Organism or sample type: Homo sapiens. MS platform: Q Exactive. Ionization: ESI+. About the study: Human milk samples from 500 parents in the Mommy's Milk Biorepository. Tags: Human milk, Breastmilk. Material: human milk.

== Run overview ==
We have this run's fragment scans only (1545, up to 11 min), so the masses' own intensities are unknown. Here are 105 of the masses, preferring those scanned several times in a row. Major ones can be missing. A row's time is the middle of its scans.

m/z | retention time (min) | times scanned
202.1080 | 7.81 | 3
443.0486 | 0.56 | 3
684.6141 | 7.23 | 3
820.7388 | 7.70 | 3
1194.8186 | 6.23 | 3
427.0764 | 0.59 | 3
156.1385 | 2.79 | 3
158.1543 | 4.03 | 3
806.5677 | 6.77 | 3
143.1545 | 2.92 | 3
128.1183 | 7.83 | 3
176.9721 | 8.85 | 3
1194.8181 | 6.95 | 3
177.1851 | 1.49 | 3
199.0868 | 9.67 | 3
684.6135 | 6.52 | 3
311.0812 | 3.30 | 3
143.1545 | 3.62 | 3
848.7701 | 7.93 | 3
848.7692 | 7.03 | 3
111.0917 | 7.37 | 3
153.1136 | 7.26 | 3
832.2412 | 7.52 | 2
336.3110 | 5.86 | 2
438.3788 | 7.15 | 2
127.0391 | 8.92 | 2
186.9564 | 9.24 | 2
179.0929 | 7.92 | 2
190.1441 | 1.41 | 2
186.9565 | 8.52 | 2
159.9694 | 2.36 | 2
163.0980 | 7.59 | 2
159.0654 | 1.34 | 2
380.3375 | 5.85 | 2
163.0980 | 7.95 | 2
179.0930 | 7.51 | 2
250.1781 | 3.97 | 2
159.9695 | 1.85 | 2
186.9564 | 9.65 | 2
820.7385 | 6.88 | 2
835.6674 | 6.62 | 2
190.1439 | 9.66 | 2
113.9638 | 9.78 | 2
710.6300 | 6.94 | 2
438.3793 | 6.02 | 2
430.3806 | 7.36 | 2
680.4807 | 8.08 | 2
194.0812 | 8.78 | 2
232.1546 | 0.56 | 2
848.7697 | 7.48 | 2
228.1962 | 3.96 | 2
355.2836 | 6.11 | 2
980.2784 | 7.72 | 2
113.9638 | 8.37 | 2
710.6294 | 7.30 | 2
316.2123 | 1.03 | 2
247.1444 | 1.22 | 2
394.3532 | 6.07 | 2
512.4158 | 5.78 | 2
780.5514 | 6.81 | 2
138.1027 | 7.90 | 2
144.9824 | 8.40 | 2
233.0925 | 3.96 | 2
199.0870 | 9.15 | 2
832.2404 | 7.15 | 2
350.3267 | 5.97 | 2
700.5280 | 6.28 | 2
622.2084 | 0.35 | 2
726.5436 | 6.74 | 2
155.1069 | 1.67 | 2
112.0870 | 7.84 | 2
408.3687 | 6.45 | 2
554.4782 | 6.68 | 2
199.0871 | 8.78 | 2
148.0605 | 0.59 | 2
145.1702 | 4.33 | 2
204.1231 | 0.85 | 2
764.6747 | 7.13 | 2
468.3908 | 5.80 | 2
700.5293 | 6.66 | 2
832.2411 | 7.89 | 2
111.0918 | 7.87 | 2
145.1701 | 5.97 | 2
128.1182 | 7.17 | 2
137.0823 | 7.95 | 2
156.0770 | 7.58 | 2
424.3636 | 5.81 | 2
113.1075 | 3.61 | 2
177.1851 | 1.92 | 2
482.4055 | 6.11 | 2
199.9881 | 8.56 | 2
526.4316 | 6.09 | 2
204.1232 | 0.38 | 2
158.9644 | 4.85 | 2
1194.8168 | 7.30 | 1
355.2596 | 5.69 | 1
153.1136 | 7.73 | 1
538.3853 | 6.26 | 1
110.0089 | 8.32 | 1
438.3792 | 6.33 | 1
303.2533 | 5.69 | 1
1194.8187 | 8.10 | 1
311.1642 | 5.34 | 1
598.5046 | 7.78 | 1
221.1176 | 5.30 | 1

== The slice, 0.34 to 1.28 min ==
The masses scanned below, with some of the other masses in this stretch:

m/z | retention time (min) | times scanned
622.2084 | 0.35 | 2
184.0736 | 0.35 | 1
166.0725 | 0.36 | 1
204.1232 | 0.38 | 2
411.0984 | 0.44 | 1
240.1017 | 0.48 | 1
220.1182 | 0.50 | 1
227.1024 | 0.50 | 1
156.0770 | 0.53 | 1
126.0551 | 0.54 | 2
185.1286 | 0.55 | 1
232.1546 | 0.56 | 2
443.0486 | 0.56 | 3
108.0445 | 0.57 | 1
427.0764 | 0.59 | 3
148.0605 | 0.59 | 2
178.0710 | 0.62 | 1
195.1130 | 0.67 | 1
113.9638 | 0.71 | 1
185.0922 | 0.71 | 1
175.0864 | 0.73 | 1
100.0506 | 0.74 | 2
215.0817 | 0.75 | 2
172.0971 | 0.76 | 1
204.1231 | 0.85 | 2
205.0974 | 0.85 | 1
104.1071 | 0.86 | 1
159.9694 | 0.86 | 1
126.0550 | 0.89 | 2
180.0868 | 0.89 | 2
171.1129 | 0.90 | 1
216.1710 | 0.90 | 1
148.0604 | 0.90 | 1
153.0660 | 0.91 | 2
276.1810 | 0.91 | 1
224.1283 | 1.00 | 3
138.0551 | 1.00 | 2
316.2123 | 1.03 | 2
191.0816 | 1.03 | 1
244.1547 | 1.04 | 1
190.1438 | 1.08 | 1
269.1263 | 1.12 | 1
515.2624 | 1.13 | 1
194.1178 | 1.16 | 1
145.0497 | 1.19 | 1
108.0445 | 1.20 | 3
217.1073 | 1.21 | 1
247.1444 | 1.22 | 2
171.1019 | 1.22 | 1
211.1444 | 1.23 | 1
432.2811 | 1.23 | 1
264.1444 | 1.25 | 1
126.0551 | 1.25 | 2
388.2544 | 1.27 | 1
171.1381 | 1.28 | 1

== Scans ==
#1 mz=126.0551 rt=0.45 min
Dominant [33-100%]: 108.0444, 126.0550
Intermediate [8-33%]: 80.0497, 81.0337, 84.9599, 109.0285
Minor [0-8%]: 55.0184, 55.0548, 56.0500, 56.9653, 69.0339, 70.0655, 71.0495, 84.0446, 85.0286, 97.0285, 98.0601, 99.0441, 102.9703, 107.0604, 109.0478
Ion formula C6H8NO2+; adduct and structure open. Estimated probability 1.00. Class: Phenols.
Annotated peaks:
80.0497 = C5H6N+ (CH2O2 lost)
81.0337 = C5H5O+ (CH3NO lost)
108.0444 = C6H6NO+ (H2O lost)
109.0285 = C6H5O2+ (NH3 lost)
126.0550 = C6H8NO2+ precursor

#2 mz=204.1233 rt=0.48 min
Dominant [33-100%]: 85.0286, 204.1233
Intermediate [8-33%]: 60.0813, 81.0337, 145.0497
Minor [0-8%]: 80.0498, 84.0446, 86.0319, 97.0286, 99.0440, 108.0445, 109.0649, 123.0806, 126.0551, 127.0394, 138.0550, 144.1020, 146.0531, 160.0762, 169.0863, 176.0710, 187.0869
[M]+ of C9H18NO4. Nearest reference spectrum Acetylcarnitine, CC(=O)OC(CC(=O)O)C[N+](C)(C)C; the fit is partial, so an isomer is as likely. Shorthand CAR 2:0. Class: Fatty Acyls.
Annotated peaks:
60.0813 = C3H10N+
85.0286 = C4H5O2+
144.1020 = C7H14NO2+ (C2H4O2 lost)
145.0497 = C6H9O4+ (C3H9N lost)
204.1233 = C9H18NO4+ precursor

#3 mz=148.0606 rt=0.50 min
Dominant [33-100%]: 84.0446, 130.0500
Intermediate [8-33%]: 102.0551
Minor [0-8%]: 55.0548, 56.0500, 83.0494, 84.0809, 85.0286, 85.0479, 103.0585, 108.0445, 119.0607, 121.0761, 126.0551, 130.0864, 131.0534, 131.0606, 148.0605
Putatively glutamic acid (C5H9NO4, [M+H]+): C(CC(N)C(=O)O)C(=O)O. Belongs to Organic acids and derivatives > Carboxylic acids and derivatives.
Annotated peaks:
56.0500 = C3H6N+ (C2H4O4 lost)
84.0446 = C4H6NO+ (CH2O2 + H2O lost)
85.0286 = C4H5O2+ (CH5NO2 lost)
102.0551 = C4H8NO2+ (CH2O2 lost)
130.0500 = C5H8NO3+ (H2O lost)
148.0605 = C5H10NO4+ precursor

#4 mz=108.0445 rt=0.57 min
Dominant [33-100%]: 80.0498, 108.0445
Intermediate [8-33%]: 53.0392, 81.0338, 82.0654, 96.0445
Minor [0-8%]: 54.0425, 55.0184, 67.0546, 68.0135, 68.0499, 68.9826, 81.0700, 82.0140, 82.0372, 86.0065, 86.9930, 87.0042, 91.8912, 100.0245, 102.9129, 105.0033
Ion formula C6H6NO+; adduct and structure open. Estimated probability 0.99.
Annotated peaks:
53.0392 = C4H5+ (C2HNO lost)
55.0184 = C3H3O+ (C3H3N lost)
68.0135 = C3H2NO+ (C3H4 lost)
80.0498 = C5H6N+ (CO lost)
81.0338 = C5H5O+ (HCN lost)
108.0445 = C6H6NO+ precursor
Candidates, with the chance of each:
3-amino-4-hydroxycyclohexa-2,5-dien-1-one, NC1=CC(=O)C=CC1O as [M+H-H2O]+: 0.18
Pyridine-3-carbaldehyde, O=Cc1cccnc1 as [M+H]+: 0.05
other: 0.77

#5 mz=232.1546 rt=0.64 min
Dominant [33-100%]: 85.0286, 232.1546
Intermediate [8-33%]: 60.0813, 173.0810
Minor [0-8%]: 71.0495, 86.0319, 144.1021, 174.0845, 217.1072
Lipid CAR 4:0 (C11H21NO4, [M+H]+), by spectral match. (acylcarnitine).
Annotated peaks:
60.0813 = C3H10N+
71.0495 = C4H7O+
85.0286 = C4H5O2+
144.1021 = C7H14NO2+ (C4H8O2 lost)
173.0810 = C8H13O4+ (C3H9N lost)
232.1546 = C11H22NO4+ precursor

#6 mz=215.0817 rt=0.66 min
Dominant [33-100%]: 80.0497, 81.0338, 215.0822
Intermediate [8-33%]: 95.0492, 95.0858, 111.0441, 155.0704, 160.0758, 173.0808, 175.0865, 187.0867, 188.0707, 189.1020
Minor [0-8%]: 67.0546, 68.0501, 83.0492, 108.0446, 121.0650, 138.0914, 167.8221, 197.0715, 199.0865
Ion formula C12H11N2O2+; adduct and structure open. Estimated probability 0.98.
Annotated peaks:
67.0546 = C5H7+
68.0501 = C4H6N+
80.0497 = C5H6N+
81.0338 = C5H5O+
83.0492 = C5H7O+
95.0492 = C6H7O+
108.0446 = C6H6NO+
111.0441 = C6H7O2+
121.0650 = C8H9O+ (C4H2N2O lost)
160.0758 = C10H10NO+ (C2HNO lost)
187.0867 = C11H11N2O+ (CO lost)
188.0707 = C11H10NO2+ (HCN lost)
197.0715 = C12H9N2O+ (H2O lost)
215.0822 = C12H11N2O2+ precursor

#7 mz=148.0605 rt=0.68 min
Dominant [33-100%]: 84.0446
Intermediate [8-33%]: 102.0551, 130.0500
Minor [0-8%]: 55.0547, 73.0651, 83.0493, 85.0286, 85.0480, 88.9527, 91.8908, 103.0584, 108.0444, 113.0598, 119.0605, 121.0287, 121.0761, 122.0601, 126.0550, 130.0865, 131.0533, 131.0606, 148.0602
glutamic acid, C5H9NO4, [M+H]+, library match (level 2). SMILES NC(CCC(=O)O)C(=O)O. Class: Organic acids and derivatives > Carboxylic acids and derivatives.
Annotated peaks:
84.0446 = C4H6NO+ (CH2O2 + H2O lost)
85.0286 = C4H5O2+ (CH5NO2 lost)
102.0551 = C4H8NO2+ (CH2O2 lost)
130.0500 = C5H8NO3+ (H2O lost)
148.0602 = C5H10NO4+ precursor

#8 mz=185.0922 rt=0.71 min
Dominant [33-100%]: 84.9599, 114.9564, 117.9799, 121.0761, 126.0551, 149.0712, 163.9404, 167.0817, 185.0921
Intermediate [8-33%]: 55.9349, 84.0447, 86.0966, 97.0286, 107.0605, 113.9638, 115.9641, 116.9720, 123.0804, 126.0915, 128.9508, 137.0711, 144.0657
Ion formula C8H13N2O3+; adduct and structure open. Estimated probability 0.97.
Annotated peaks:
84.0447 = C4H6NO+
86.0966 = C5H12N+ (C3HNO3 lost)
97.0286 = C5H5O2+ (C3H8N2O lost)
107.0605 = C6H7N2+ (C2H6O3 lost)
121.0761 = C7H9N2+ (CH2O2 + H2O lost)
126.0551 = C6H8NO2+ (C2H5NO lost)
126.0915 = C7H12NO+ (CHNO2 lost)
137.0711 = C7H9N2O+ (CH4O2 lost)
144.0657 = C6H10NO3+ (C2H3N lost)
149.0712 = C8H9N2O+ (2 H2O lost)
167.0817 = C8H11N2O2+ (H2O lost)
185.0921 = C8H13N2O3+ precursor
Candidates for C8H12N2O3 [M+H]+, with the chance of each:
4-pyrazin-2-ylbutane-1,2,3-triol, OCC(O)C(O)Cc1cnccn1: 0.22
3-[3-(hydroxymethyl)pyrazin-2-yl]propane-1,2-diol, OCc1nccnc1CC(O)CO: 0.06
other: 0.72

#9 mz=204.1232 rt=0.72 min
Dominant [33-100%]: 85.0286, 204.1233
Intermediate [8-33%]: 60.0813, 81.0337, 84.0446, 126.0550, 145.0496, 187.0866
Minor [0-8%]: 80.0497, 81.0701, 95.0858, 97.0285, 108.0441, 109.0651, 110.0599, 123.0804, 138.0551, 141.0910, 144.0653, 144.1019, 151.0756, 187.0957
Ion formula C9H18NO4+; adduct and structure open. Estimated probability 1.00.
Annotated peaks:
60.0813 = C3H10N+
80.0497 = C5H6N+
81.0337 = C5H5O+
81.0701 = C6H9+
84.0446 = C4H6NO+
85.0286 = C4H5O2+
97.0285 = C5H5O2+
126.0550 = C6H8NO2+
138.0551 = C7H8NO2+
144.1019 = C7H14NO2+ (C2H4O2 lost)
145.0496 = C6H9O4+ (C3H9N lost)
204.1233 = C9H18NO4+ precursor

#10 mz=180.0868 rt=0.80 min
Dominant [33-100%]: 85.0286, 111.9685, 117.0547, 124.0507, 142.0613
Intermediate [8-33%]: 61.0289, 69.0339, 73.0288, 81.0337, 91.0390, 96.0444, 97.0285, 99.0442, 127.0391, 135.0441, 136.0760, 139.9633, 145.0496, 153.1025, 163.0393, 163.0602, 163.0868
Ion formula C6H14NO5+; adduct and structure open. Estimated probability 0.99.
Annotated peaks:
61.0289 = C2H5O2+
69.0339 = C4H5O+
73.0288 = C3H5O2+
81.0337 = C5H5O+
85.0286 = C4H5O2+
91.0390 = C3H7O3+ (C3H7NO2 lost)
96.0444 = C5H6NO+
97.0285 = C5H5O2+
99.0442 = C5H7O2+
117.0547 = C5H9O3+ (CH5NO2 lost)
127.0391 = C6H7O3+ (2 H2O + NH3 lost)
145.0496 = C6H9O4+ (H2O + NH3 lost)
163.0602 = C6H11O5+ (NH3 lost)
Candidates for C6H10O5 [M+NH4]+, with the chance of each:
1,6-anhydro-b-glucose, OC1C2COC(O2)C(O)C1O: 0.09
2,5-dioxabicyclo[2.2.2]octane-1,6,8-triol, OC1CC2(O)OCC1OC2O: 0.05
other: 0.86

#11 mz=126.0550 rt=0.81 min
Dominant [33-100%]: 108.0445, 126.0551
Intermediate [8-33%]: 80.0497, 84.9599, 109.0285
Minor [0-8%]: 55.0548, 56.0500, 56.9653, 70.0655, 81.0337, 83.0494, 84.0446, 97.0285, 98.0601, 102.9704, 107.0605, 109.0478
Ion C6H8NO2+, likely [M+H]+ of C6H7NO2; structure open. Estimated probability 0.96. Class: Phenols.
Annotated peaks:
80.0497 = C5H6N+ (CH2O2 lost)
81.0337 = C5H5O+ (CH3NO lost)
108.0445 = C6H6NO+ (H2O lost)
109.0285 = C6H5O2+ (NH3 lost)
126.0551 = C6H8NO2+ precursor
Candidates for C6H7NO2 [M+H]+, with the chance of each:
4-aminobenzene-1,3-diol, Nc1ccc(O)cc1O: 0.06
4-Aminocatechol, Nc1ccc(O)c(O)c1: 0.06
3-aminobenzene-1,2-diol, Nc1cccc(O)c1O: 0.06
2-aminobenzene-1,3-diol, Nc1c(O)cccc1O: 0.05
aminohydroquinone, Nc1cc(O)ccc1O: 0.04
other: 0.73

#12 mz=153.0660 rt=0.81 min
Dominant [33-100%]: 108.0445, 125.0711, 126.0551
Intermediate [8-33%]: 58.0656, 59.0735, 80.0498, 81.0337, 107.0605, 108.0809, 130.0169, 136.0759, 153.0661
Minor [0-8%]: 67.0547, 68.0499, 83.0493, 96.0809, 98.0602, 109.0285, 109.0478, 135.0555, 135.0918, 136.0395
Ion C7H9N2O2+, likely [M+H]+ of C7H8N2O2; structure open. Estimated probability 0.85.
Annotated peaks:
68.0499 = C4H6N+ (C3H3NO2 lost)
80.0498 = C5H6N+ (C2H3NO2 lost)
81.0337 = C5H5O+ (C2H4N2O lost)
98.0602 = C5H8NO+ (C2HNO lost)
107.0605 = C6H7N2+ (CH2O2 lost)
108.0445 = C6H6NO+ (CH3NO lost)
109.0285 = C6H5O2+ (CH4N2 lost)
125.0711 = C6H9N2O+ (CO lost)
126.0551 = C6H8NO2+ (HCN lost)
153.0661 = C7H9N2O2+ precursor

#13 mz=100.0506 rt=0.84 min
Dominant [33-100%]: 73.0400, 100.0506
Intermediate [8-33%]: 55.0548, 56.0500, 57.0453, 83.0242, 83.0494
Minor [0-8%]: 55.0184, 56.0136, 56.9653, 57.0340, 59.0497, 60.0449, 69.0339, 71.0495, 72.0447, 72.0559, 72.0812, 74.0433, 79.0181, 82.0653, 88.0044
Ion C3H6N3O+, likely [M+H]+ of C3H5N3O; structure open. Estimated probability 0.98.
Annotated peaks:
56.0136 = C2H2NO+ (CH4N2 lost)
57.0453 = C2H5N2+ (HNCO lost)
73.0400 = C2H5N2O+ (HCN lost)
83.0242 = C3H3N2O+ (NH3 lost)
100.0506 = C3H6N3O+ precursor
Candidates for C3H5N3O [M+H]+, with the chance of each:
cyanomethylurea, N#CCNC(N)=O: 0.13
5-amino-1H-imidazol-4-ol, Nc1[nH]cnc1O: 0.07
N=C1OC(=N)C1N (in silico): 0.06
4-amino-1,3-dihydroimidazol-2-one, Nc1c[nH]c(=O)[nH]1: 0.05
2,5-dihydro-1H-1,3,5-triazin-6-one, O=C1NC=NCN1: 0.05
other: 0.64

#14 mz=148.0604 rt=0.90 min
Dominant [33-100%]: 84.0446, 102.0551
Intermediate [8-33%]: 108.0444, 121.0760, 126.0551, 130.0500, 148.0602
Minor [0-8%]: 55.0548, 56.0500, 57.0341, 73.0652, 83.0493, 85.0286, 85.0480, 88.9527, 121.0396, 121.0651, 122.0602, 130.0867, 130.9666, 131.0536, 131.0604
[M+H]+ of C5H9NO4: glutamic acid, NC(CCC(=O)O)C(=O)O. Estimated probability 0.90. Class: Carboxylic acids and derivatives.
Annotated peaks:
84.0446 = C4H6NO+ (CH2O2 + H2O lost)
85.0286 = C4H5O2+ (CH5NO2 lost)
102.0551 = C4H8NO2+ (CH2O2 lost)
130.0500 = C5H8NO3+ (H2O lost)
148.0602 = C5H10NO4+ precursor
Candidates for C5H9NO4 [M+H]+, with the chance of each:
glutamic acid, NC(CCC(=O)O)C(=O)O: 0.90
other: 0.10

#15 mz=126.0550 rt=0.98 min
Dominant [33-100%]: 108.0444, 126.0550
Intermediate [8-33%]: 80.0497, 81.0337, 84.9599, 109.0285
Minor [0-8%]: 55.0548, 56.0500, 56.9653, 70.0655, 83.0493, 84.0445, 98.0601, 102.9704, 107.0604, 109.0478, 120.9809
Ion C6H8NO2+, likely [M+H]+ of C6H7NO2; structure open. Estimated probability 0.96. Class: Phenols.
Annotated peaks:
80.0497 = C5H6N+ (CH2O2 lost)
81.0337 = C5H5O+ (CH3NO lost)
108.0444 = C6H6NO+ (H2O lost)
109.0285 = C6H5O2+ (NH3 lost)
126.0550 = C6H8NO2+ precursor
Candidates for C6H7NO2 [M+H]+, with the chance of each:
4-aminobenzene-1,3-diol, Nc1ccc(O)cc1O: 0.06
4-Aminocatechol, Nc1ccc(O)c(O)c1: 0.06
3-aminobenzene-1,2-diol, Nc1cccc(O)c1O: 0.06
2-aminobenzene-1,3-diol, Nc1c(O)cccc1O: 0.05
aminohydroquinone, Nc1cc(O)ccc1O: 0.04
other: 0.73

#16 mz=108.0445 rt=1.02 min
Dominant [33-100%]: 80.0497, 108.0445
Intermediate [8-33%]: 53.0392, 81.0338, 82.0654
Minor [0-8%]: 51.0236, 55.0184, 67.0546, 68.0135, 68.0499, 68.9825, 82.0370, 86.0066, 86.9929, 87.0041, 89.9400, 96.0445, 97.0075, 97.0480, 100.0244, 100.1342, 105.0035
Ion formula C6H6NO+; adduct and structure open. Estimated probability 0.99.
Annotated peaks:
53.0392 = C4H5+ (C2HNO lost)
55.0184 = C3H3O+ (C3H3N lost)
68.0135 = C3H2NO+ (C3H4 lost)
80.0497 = C5H6N+ (CO lost)
81.0338 = C5H5O+ (HCN lost)
108.0445 = C6H6NO+ precursor
Candidates, with the chance of each:
3-amino-4-hydroxycyclohexa-2,5-dien-1-one, NC1=CC(=O)C=CC1O as [M+H-H2O]+: 0.09
Pyridine-3-carbaldehyde, O=Cc1cccnc1 as [M+H]+: 0.05
other: 0.86

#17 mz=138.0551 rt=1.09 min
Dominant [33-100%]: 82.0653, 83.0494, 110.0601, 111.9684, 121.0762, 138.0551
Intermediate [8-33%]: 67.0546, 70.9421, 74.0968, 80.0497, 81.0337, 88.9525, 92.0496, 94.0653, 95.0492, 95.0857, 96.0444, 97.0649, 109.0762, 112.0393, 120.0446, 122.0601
Ion formula C7H8NO2+; adduct and structure open. Estimated probability 0.99.
Annotated peaks:
67.0546 = C5H7+ (C2HNO2 lost)
80.0497 = C5H6N+ (C2H2O2 lost)
81.0337 = C5H5O+ (C2H3NO lost)
82.0653 = C5H8N+ (C2O2 lost)
83.0494 = C5H7O+ (C2HNO lost)
92.0496 = C6H6N+ (CH2O2 lost)
94.0653 = C6H8N+ (CO2 lost)
95.0492 = C6H7O+ (HNCO lost)
96.0444 = C5H6NO+ (C2H2O lost)
110.0601 = C6H8NO+ (CO lost)
112.0393 = C5H6NO2+ (C2H2 lost)
120.0446 = C7H6NO+ (H2O lost)
138.0551 = C7H8NO2+ precursor

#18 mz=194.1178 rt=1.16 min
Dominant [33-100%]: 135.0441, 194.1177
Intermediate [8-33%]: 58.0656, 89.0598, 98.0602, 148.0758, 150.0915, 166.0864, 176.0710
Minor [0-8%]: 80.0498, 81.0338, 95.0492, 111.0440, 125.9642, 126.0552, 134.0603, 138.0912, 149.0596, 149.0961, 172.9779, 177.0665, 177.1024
Ion formula C11H16NO2+; adduct and structure open. Estimated probability 0.98.
Annotated peaks:
58.0656 = C3H8N+
80.0498 = C5H6N+
81.0338 = C5H5O+
95.0492 = C6H7O+ (C5H9NO lost)
98.0602 = C5H8NO+ (C6H8O lost)
111.0440 = C6H7O2+ (C5H9N lost)
126.0552 = C6H8NO2+ (C5H8 lost)
134.0603 = C8H8NO+ (C3H8O lost)
135.0441 = C8H7O2+ (C3H9N lost)
138.0912 = C8H12NO+ (C3H4O lost)
148.0758 = C9H10NO+ (C2H6O lost)
149.0596 = C9H9O2+ (C2H7N lost)
149.0961 = C10H13O+ (CH3NO lost)
150.0915 = C9H12NO+ (C2H4O lost)
166.0864 = C9H12NO2+ (C2H4 lost)
194.1177 = C11H16NO2+ precursor

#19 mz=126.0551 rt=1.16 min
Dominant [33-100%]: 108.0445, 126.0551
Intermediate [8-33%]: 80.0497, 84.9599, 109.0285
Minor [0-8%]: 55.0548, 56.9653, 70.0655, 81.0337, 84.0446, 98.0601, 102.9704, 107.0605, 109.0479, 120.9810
Ion C6H8NO2+, likely [M+H]+ of C6H7NO2; structure open. Estimated probability 0.96. Class: Phenols.
Annotated peaks:
80.0497 = C5H6N+ (CH2O2 lost)
81.0337 = C5H5O+ (CH3NO lost)
108.0445 = C6H6NO+ (H2O lost)
109.0285 = C6H5O2+ (NH3 lost)
126.0551 = C6H8NO2+ precursor
Candidates for C6H7NO2 [M+H]+, with the chance of each:
4-aminobenzene-1,3-diol, Nc1ccc(O)cc1O: 0.11
4-Aminocatechol, Nc1ccc(O)c(O)c1: 0.11
3-aminobenzene-1,2-diol, Nc1cccc(O)c1O: 0.07
2-aminobenzene-1,3-diol, Nc1c(O)cccc1O: 0.05
aminohydroquinone, Nc1cc(O)ccc1O: 0.04
other: 0.62

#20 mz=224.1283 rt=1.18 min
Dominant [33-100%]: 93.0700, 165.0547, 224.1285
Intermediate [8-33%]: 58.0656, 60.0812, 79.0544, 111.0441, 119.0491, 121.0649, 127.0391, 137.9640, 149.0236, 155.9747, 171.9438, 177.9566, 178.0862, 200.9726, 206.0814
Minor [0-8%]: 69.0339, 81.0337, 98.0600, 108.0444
Ion formula C12H18NO3+; adduct and structure open. Estimated probability 0.96.
Annotated peaks:
58.0656 = C3H8N+
60.0812 = C3H10N+
69.0339 = C4H5O+
79.0544 = C6H7+
81.0337 = C5H5O+
93.0700 = C7H9+
98.0600 = C5H8NO+
108.0444 = C6H6NO+
111.0441 = C6H7O2+
119.0491 = C8H7O+
121.0649 = C8H9O+
127.0391 = C6H7O3+ (C6H11N lost)
165.0547 = C9H9O3+ (C3H9N lost)
178.0862 = C10H12NO2+ (C2H6O lost)
224.1285 = C12H18NO3+ precursor

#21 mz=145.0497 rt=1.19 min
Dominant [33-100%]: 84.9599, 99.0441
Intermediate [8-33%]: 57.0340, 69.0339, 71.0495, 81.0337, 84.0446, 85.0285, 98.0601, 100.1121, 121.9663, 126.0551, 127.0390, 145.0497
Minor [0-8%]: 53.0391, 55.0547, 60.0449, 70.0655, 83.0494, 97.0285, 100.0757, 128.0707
Ion formula C6H9O4+; adduct and structure open. Estimated probability 1.00.
Annotated peaks:
53.0391 = C4H5+ (C2H4O4 lost)
55.0547 = C4H7+ (C2H2O4 lost)
57.0340 = C3H5O+ (C3H4O3 lost)
69.0339 = C4H5O+ (C2H4O3 lost)
71.0495 = C4H7O+ (C2H2O3 lost)
81.0337 = C5H5O+ (CH2O2 + H2O lost)
83.0494 = C5H7O+ (CH2O3 lost)
85.0285 = C4H5O2+ (C2H4O2 lost)
97.0285 = C5H5O2+ (CH4O2 lost)
99.0441 = C5H7O2+ (CH2O2 lost)
127.0390 = C6H7O3+ (H2O lost)
145.0497 = C6H9O4+ precursor

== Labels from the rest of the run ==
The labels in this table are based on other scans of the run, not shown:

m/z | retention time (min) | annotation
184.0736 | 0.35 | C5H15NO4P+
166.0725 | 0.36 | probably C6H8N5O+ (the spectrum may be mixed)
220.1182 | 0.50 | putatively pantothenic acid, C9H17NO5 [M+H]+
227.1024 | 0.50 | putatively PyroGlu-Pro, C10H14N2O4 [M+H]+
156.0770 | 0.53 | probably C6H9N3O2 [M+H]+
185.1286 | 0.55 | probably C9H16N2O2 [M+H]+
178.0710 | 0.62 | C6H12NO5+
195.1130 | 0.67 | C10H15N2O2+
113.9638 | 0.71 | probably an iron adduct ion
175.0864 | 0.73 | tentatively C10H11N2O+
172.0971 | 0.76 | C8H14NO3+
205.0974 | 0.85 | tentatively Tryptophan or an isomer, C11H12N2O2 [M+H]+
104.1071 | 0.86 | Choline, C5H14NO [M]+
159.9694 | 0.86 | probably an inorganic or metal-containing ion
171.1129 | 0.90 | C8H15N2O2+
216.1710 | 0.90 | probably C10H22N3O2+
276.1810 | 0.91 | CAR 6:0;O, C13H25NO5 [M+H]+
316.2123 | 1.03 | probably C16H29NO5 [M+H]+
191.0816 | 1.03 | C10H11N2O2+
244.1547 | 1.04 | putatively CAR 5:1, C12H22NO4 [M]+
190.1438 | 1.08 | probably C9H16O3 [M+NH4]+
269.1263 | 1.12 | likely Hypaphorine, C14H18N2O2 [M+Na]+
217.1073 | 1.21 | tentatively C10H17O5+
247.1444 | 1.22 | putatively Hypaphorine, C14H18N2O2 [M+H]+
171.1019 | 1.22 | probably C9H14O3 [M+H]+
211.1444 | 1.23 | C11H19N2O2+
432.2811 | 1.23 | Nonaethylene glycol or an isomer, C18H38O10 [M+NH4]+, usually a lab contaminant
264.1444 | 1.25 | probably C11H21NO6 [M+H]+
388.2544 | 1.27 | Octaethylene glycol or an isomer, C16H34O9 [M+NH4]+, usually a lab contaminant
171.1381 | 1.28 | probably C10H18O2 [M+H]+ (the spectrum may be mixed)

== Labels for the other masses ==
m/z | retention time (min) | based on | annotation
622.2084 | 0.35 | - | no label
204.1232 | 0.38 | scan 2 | tentatively Acetylcarnitine or an isomer, C9H18NO4 [M]+
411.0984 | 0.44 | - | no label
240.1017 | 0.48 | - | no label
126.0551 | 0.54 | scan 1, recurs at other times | C6H8NO2+ (perhaps background, or a peak's tail)
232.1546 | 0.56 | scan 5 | putatively CAR 4:0, C11H21NO4 [M+H]+
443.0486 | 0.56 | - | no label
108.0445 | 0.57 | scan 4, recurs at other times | C6H6NO+ (perhaps background, or a peak's tail)
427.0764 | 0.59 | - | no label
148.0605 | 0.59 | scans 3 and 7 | putatively glutamic acid, C5H9NO4 [M+H]+
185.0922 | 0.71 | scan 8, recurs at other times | C8H13N2O3+ (perhaps background, or a peak's tail)
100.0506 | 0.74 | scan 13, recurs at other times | probably C3H5N3O [M+H]+ (perhaps background, or a peak's tail)
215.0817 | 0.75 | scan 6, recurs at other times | C12H11N2O2+ (perhaps background, or a peak's tail)
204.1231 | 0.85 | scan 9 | C9H18NO4+
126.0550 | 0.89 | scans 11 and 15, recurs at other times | probably C6H7NO2 [M+H]+ (perhaps background, or a peak's tail)
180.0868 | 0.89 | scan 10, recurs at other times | C6H14NO5+ (perhaps background, or a peak's tail)
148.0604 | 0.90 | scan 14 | glutamic acid, C5H9NO4 [M+H]+
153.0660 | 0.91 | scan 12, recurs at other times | probably C7H8N2O2 [M+H]+ (perhaps background, or a peak's tail)
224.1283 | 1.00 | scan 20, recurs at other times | C12H18NO3+ (perhaps background, or a peak's tail)
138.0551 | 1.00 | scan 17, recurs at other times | C7H8NO2+ (perhaps background, or a peak's tail)
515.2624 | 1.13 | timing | probably [2M+Na]+ of the molecule that gives 269.1263 (likely Hypaphorine)
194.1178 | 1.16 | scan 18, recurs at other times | C11H16NO2+ (perhaps background, or a peak's tail)
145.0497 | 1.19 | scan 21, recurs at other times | C6H9O4+ (perhaps background, or a peak's tail)
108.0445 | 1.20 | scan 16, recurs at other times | C6H6NO+ (perhaps background, or a peak's tail)
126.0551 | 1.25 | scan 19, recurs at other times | probably C6H7NO2 [M+H]+ (perhaps background, or a peak's tail)

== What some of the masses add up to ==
- At 1.12 min, 2 masses probably come from one molecule, likely Hypaphorine (C14H18N2O2): 269.1263 [M+Na]+ and 515.2624 [2M+Na]+.